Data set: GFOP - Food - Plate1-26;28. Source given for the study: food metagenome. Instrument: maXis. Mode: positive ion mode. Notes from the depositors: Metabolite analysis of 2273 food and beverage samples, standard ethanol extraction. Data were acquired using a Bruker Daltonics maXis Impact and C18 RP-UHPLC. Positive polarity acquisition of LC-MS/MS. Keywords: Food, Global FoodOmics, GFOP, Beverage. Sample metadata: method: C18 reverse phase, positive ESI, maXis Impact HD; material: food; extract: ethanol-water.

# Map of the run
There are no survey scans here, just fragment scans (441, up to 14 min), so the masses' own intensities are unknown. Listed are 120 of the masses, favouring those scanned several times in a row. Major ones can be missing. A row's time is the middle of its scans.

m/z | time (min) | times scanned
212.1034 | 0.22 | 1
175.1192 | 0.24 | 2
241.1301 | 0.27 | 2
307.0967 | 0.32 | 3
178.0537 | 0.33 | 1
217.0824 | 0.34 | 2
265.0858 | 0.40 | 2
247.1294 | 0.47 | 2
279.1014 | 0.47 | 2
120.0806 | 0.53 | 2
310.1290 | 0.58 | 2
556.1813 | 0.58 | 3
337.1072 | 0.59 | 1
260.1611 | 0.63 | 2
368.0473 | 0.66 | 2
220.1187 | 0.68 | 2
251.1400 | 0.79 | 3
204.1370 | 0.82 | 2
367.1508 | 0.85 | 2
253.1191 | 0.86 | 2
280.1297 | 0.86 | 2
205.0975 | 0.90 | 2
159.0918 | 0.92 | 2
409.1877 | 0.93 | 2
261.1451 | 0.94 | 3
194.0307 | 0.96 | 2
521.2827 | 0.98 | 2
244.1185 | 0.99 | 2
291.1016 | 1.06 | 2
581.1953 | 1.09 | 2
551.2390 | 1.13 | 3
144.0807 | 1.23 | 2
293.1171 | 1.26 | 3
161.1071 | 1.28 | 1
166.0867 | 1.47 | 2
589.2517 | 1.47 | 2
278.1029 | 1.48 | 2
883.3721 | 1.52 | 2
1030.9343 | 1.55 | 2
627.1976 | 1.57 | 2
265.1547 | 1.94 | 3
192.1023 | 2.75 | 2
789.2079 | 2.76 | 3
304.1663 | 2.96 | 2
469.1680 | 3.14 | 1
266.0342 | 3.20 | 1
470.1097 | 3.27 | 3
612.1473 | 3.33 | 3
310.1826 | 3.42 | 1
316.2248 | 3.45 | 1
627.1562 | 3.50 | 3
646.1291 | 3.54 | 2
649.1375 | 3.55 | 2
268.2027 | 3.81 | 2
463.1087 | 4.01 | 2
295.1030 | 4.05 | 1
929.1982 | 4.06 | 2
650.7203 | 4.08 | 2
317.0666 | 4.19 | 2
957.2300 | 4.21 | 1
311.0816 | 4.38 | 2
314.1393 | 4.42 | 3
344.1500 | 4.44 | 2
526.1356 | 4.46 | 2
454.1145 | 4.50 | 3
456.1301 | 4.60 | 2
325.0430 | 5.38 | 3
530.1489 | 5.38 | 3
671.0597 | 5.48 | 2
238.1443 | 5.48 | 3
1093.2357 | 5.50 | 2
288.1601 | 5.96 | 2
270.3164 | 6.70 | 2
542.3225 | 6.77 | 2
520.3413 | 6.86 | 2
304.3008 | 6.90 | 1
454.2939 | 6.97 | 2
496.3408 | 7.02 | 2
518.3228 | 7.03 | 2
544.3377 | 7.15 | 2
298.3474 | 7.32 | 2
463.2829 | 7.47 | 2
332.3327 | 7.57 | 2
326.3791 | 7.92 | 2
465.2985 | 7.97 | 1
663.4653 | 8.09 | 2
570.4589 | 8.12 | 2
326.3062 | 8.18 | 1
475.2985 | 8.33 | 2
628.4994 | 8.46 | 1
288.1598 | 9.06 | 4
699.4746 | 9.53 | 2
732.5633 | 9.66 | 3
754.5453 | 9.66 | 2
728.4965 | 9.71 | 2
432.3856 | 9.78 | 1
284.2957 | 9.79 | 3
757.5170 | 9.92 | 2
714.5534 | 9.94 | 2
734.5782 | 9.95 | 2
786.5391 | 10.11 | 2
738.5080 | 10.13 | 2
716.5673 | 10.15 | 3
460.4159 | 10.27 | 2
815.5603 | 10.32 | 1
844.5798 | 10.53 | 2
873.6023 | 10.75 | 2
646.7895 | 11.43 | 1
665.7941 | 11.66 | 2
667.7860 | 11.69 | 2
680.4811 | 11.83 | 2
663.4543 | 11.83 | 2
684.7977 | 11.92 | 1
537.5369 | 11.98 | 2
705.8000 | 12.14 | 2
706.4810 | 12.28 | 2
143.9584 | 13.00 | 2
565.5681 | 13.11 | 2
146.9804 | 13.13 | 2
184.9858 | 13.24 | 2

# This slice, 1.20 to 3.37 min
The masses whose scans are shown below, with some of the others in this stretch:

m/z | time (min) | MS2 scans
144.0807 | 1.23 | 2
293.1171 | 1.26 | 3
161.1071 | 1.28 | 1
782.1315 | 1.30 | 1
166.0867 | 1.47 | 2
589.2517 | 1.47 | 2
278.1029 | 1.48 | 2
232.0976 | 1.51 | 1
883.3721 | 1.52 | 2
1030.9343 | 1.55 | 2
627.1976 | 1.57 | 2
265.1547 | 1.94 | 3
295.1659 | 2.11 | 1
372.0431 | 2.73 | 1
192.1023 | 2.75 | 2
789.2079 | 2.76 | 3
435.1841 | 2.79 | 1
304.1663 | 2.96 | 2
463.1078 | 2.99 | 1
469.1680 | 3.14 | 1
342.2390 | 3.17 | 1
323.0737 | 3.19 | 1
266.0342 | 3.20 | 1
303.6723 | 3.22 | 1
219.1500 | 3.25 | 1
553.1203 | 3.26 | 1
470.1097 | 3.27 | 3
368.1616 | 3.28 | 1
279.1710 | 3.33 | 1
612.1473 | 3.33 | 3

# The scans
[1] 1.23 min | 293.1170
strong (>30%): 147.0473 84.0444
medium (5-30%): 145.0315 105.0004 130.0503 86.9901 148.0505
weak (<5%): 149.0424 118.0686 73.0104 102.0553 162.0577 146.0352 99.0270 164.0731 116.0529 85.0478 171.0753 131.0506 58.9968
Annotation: Likely CCCSCC(NC(=O)CCC(N)C(=O)O)C(=O)O (C11H20N2O5S, [M+H]+).
Peak formulas, by exact mass: 149.0424 = C9H9S+; 147.0473 = C6H11O2S+ (*C(CSCCC)C(=O)O); 145.0315 = C6H9O2S+ (C5H12N2O3 lost); 130.0503 = C5H8NO3+ (*C(=O)CCC(N)C(=O)O); 105.0004 = C3H5O2S+ (C8H16N2O3 lost); 86.9901 = C3H3OS+; 84.0444 = C4H6NO+
Possible structures for C11H20N2O5S [M+H]+ (probability): CCCSCC(NC(=O)CCC(N)C(=O)O)C(=O)O 0.73; none of these 0.27

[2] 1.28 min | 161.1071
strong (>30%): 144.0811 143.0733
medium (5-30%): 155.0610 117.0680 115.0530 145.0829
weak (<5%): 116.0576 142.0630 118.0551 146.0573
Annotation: Likely Tryptamine, NCCc1c[nH]c2ccccc12 (C10H12N2, [M+H]+). Class: Indoles and derivatives.
Peak formulas, by exact mass: 144.0811 = C10H10N+ (NH3 lost); 143.0733 = C10H9N+•
Possible structures for C10H12N2 [M+H]+ (probability): Tryptamine, NCCc1c[nH]c2ccccc12 0.83; none of these 0.17

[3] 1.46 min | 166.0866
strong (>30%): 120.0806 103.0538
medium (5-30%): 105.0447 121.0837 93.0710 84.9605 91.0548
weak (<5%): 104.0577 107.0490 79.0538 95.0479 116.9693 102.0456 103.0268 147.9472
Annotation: Phenylalanine, C9H11NO2, [M+H]+, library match (level 2). SMILES NC(Cc1ccccc1)C(=O)O.
Peak formulas, by exact mass: 120.0806 = C8H10N+ phenylalanine immonium; 107.0490 = C7H7O+ (C2H5NO lost); 103.0538 = C8H7+ (CH5NO2 lost); 91.0548 = C7H7+ benzyl/tropylium; 79.0538 = C6H7+ (*c1ccccc1)

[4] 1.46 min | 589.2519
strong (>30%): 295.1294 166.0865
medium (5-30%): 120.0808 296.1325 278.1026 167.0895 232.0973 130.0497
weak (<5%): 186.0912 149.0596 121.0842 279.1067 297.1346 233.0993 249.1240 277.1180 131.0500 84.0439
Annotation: Composition C28H37N4O10+; not identified further.
Peak formulas, by exact mass: 295.1294 = C14H19N2O5+; 278.1026 = C14H16NO5+; 232.0973 = C13H14NO3+; 166.0865 = C9H12NO2+; 130.0497 = C5H8NO3+; 120.0808 = C8H10N+

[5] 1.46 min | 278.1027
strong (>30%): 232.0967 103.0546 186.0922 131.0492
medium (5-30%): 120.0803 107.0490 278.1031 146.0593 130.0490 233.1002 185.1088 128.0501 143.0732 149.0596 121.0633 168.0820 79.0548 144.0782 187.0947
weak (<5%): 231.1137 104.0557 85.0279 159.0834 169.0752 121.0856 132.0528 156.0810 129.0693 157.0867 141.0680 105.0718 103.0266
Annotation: C14H16NO5+; most likely C14H15NO5 as [M+H]+. No structure assigned.
Peak formulas, by exact mass: 278.1031 = C14H16NO5+ (precursor); 232.0967 = C13H14NO3+ (CH2O2 lost); 186.0922 = C12H12NO+ (C2H4O4 lost); 149.0596 = C9H9O2+ (C5H7NO3 lost); 146.0593 = C9H8NO+ (C5H8O4 lost); 131.0492 = C9H7O+ (C5H9NO4 lost); 130.0490 = C5H8NO3+ (C9H8O2 lost); 128.0501 = C9H6N+ (C5H10O5 lost); 120.0803 = C8H10N+ (C6H6O5 lost); 107.0490 = C7H7O+ (C7H9NO4 lost); 103.0546 = C8H7+ (C6H9NO5 lost); 85.0279 = C4H5O2+ (C10H11NO3 lost); 79.0548 = C6H7+ (C8H9NO5 lost)
Possible structures (probability): O=C(O)C1CCC(=O)N1C(Cc1ccccc1)C(=O)O as [M+H]+ (in silico) 0.15; O=C(O)C1CC(=O)N(C(Cc2ccccc2)C(=O)O)C1 as [M+H]+ 0.08; 2-[[(1R)-1-carboxy-2-phenylethyl]amino]pentanedioic acid, O=C(O)CCC(NC(Cc1ccccc1)C(=O)O)C(=O)O as [M+H-H2O]+ 0.03; none of these 0.74

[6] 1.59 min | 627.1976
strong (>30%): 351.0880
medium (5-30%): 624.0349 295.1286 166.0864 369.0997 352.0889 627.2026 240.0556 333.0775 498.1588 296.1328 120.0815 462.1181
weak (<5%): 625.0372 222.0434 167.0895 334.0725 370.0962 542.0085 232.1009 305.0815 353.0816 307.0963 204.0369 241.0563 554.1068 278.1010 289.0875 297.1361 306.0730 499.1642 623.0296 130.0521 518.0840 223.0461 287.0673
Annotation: Formula C32H32F2N2O7S ([M+H]+), rings plus double bonds: 17. No structure assigned.
Peak formulas, by exact mass: 627.2026 = C32H33F2N2O7S+ (precursor); 498.1588 = C26H28NO7S+ (C6H5F2N lost); 369.0997 = C17H21O7S+; 351.0880 = C17H16FO7+; 222.0434 = C7H12NO5S+

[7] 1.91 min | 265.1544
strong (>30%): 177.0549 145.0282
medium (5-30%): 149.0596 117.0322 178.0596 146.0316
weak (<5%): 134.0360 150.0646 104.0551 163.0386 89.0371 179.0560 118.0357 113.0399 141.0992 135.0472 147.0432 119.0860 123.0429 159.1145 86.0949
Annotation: Putatively Feruloylputrescine (C14H20N2O3, [M+H]+): COc1cc(C=CC(=O)NCCCCN)ccc1O Stereochemistry is not determined.
Peak formulas, by exact mass: 177.0549 = C10H9O3+ feruloyl acylium; 149.0596 = C9H9O2+ (*C=Cc1ccc(O)c(OC)c1); 147.0432 = C9H7O2+ coumaroyl acylium; 145.0282 = C9H5O2+

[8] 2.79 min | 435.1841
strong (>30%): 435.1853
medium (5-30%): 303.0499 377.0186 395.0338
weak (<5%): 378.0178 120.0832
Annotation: Best ion formula, uncertain: C17H32NaO11+. This ion alone may not settle the call.

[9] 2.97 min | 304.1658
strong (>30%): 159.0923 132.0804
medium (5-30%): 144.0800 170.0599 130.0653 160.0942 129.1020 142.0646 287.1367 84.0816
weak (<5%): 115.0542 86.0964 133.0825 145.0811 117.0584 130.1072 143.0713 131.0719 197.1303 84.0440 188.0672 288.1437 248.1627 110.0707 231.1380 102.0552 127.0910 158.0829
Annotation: [M+H]+ of C16H21N3O3; probably tryptophylvaline, CC(C)C(NC(=O)C(N)Cc1c[nH]c2ccccc12)C(=O)O or a near isomer.
Peak formulas, by exact mass: 170.0599 = C11H8NO+ (C5H14N2O2 lost); 159.0923 = C10H11N2+ (C6H11NO3 lost); 144.0800 = C10H10N+ (C6H12N2O3 lost); 142.0646 = C10H8N+ (C6H14N2O3 lost); 132.0804 = C9H10N+ (C7H12N2O3 lost); 130.0653 = C9H8N+ (C7H14N2O3 lost); 129.1020 = C6H13N2O+ (C10H9NO2 lost); 115.0542 = C9H7+ (C7H15N3O3 lost); 86.0964 = C5H12N+; 84.0816 = C5H10N+

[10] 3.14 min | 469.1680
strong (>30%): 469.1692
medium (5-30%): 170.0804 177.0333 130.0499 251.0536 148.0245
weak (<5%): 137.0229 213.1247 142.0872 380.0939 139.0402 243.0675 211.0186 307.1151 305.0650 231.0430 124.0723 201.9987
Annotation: Losses from the precursor: C6H10O5 to 307.1151. Low-mass fragments fit 137.0229 C7H5O3+, 130.0499 C5H8NO3+. No confident formula. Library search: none.

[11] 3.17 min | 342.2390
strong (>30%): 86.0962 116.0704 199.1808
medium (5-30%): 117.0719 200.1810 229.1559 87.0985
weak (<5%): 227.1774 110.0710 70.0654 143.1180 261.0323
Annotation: [M+H]+ of C17H31N3O4; a weak lead is Ile-Ile-Pro, CCC(C)C(N)C(=O)NC(C(=O)N1CCCC1C(=O)O)C(C)CC or something close to it. Class: Carboxylic acids and derivatives.
Peak formulas, by exact mass: 199.1808 = C11H23N2O+ (C6H9NO3 lost); 116.0704 = C5H10NO2+; 86.0962 = C5H12N+
Possible structures for C17H31N3O4 [M+H]+ (probability): Ile-Ile-Pro, CCC(C)C(N)C(=O)NC(C(=O)N1CCCC1C(=O)O)C(C)CC 0.25; Ile-Leu-Pro, CCC(C)C(N)C(=O)NC(CC(C)C)C(=O)N1CCCC1C(=O)O 0.08; Leu-Ile-Pro, CCC(C)C(NC(=O)C(N)CC(C)C)C(=O)N1CCCC1C(=O)O 0.05; Leu-Leu-Pro, CC(C)CC(N)C(=O)NC(CC(C)C)C(=O)N1CCCC1C(=O)O 0.05; none of these 0.57

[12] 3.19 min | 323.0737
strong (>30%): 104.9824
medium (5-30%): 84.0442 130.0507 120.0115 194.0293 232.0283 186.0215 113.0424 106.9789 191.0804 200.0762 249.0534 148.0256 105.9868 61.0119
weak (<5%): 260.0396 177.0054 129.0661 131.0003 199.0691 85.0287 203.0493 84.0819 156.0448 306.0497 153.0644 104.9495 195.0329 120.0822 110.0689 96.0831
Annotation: Likely gamma-glutamyl-S-allylmercaptocysteine, C=CCSSCC(NC(=O)CCC(N)C(=O)O)C(=O)O (C11H18N2O5S2, [M+H]+).
Peak formulas, by exact mass: 249.0534 = C8H13N2O5S+ (*SCC(NC(=O)CCC(N)C(=O)O)C(=O)O); 232.0283 = C8H10NO5S+ (C3H9NS lost); 191.0804 = C10H11N2O2+; 186.0215 = C7H8NO3S+ (C4H11NO2S lost); 148.0256 = C5H10NS2+ (C6H9NO5 lost); 130.0507 = C5H8NO3+ (*C(=O)CCC(N)C(=O)O); 129.0661 = C5H9N2O2+ (C6H10O3S2 lost); 120.0115 = C3H6NO2S+; 113.0424 = C6H9S+; 106.9789 = C2H3O3S+; 84.0442 = C4H6NO+
Possible structures for C11H18N2O5S2 [M+H]+ (probability): gamma-glutamyl-S-allylmercaptocysteine, C=CCSSCC(NC(=O)CCC(N)C(=O)O)C(=O)O 0.75; none of these 0.25

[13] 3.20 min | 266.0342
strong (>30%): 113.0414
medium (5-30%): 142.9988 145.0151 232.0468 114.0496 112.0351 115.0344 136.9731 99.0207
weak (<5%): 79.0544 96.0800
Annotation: Best ion formula, uncertain: C9H16NO2S3+.
Peak formulas, by exact mass: 232.0468 = C9H14NO2S2+ (H2S lost); 142.9988 = C6H7S2+ (C3H9NO2S lost); 136.9731 = C3H5O2S2+ (C6H11NS lost); 113.0414 = C6H9S+ (C3H7NO2S2 lost); 79.0544 = C6H7+ (C3H9NO2S3 lost)

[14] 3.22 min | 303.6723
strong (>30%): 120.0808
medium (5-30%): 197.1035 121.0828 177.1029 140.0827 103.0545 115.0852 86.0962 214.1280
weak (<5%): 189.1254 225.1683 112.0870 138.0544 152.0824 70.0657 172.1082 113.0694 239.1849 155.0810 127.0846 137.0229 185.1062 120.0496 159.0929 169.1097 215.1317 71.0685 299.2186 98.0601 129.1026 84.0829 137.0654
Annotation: Low-mass fragments fit 103.0545 C8H7+, 86.0962 C5H12N+. No confident formula. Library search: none.

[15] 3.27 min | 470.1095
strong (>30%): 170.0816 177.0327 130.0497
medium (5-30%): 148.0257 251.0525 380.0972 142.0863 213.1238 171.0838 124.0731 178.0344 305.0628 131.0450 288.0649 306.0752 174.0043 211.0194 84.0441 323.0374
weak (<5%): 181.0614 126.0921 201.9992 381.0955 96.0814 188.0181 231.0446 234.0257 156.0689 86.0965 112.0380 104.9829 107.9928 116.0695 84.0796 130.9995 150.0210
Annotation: Low-mass fragments fit 170.0816 C8H12NO3+, 142.0863 C7H12NO2+, 130.0497 C5H8NO3+, 84.0441 C4H6NO+. No confident formula. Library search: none.

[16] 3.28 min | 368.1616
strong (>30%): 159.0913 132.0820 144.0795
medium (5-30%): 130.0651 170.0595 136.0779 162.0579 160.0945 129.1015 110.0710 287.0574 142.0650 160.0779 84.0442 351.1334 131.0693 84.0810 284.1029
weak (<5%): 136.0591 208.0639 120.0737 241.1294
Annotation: [M+H]+ of C20H21N3O4; a weak lead is Tryptophyltyrosine, NC(Cc1c[nH]c2ccccc12)C(=O)NC(Cc1ccc(O)cc1)C(=O)O or something close to it.
Peak formulas, by exact mass: 351.1334 = C20H19N2O4+ (NH3 lost); 284.1029 = C15H14N3O3+ (C5H8O lost); 170.0595 = C11H8NO+ (C9H14N2O3 lost); 159.0913 = C10H11N2+; 142.0650 = C10H8N+; 130.0651 = C9H8N+; 129.1015 = C6H13N2O+; 110.0710 = C5H8N3+; 84.0810 = C5H10N+; 84.0442 = C4H6NO+

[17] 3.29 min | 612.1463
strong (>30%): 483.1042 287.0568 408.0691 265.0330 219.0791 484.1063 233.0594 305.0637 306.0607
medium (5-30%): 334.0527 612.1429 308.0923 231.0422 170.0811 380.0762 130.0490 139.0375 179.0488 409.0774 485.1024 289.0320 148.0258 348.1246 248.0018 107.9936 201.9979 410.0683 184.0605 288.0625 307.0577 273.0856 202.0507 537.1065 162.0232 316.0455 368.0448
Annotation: Low-mass fragments fit 170.0811 C8H12NO3+. No confident formula. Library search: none.

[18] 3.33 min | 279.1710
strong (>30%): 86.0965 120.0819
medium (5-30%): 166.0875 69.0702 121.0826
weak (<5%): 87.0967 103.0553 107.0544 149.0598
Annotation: [M+H]+ of C15H22N2O3; a weak lead is H-Ile-Phe, CCC(C)C(N)C(=O)NC(Cc1ccccc1)C(=O)O or something close to it. This scan alone may not settle the call.
Peak formulas, by exact mass: 86.0965 = C5H12N+ (C10H11NO3 lost); 69.0702 = C5H9+
Possible structures for C15H22N2O3 [M+H]+ (probability): H-Ile-Phe, CCC(C)C(N)C(=O)NC(Cc1ccccc1)C(=O)O 0.26; H-Leu-Phe-OH, CC(C)CC(N)C(=O)NC(Cc1ccccc1)C(=O)O 0.16; none of these 0.58

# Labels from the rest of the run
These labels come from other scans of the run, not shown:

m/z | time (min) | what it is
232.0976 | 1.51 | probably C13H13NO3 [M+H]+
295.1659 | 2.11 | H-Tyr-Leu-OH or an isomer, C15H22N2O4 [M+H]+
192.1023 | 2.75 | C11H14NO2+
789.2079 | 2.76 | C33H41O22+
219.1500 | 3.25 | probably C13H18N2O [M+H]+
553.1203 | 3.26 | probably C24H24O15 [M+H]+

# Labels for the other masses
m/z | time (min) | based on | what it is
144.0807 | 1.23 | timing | probably [M+H-NH3]+ of the molecule that gives 161.1071 (likely Tryptamine)
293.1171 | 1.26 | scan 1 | likely CCCSCC(NC(=O)CCC(N)C(=O)O)C(=O)O, C11H20N2O5S [M+H]+
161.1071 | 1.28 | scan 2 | likely Tryptamine, C10H12N2 [M+H]+
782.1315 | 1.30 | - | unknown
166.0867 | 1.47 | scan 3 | putatively Phenylalanine, C9H11NO2 [M+H]+
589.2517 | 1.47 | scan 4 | C28H37N4O10+
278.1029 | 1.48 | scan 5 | probably C14H15NO5 [M+H]+
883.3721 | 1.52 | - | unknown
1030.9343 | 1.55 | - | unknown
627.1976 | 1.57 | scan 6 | probably C32H32F2N2O7S [M+H]+
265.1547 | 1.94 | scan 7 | putatively Feruloylputrescine, C14H20N2O3 [M+H]+
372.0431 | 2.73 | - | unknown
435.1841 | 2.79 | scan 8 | tentatively C17H32NaO11+
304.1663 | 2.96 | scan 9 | likely tryptophylvaline or an isomer, C16H21N3O3 [M+H]+
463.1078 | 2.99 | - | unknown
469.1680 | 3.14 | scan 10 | unknown
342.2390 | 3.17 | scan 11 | tentatively Ile-Ile-Pro or an isomer, C17H31N3O4 [M+H]+
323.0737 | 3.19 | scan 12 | likely gamma-glutamyl-S-allylmercaptocysteine, C11H18N2O5S2 [M+H]+
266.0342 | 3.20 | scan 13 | tentatively C9H16NO2S3+
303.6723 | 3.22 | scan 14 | unknown
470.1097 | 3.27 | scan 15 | unknown
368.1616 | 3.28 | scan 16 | tentatively Tryptophyltyrosine or an isomer, C20H21N3O4 [M+H]+
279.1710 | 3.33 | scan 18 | tentatively H-Ile-Phe or an isomer, C15H22N2O3 [M+H]+
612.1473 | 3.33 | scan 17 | unknown

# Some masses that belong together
- At 1.28 min, 2 masses probably come from one molecule, likely Tryptamine (C10H12N2): 161.1071 [M+H]+ and 144.0807 [M+H-NH3]+.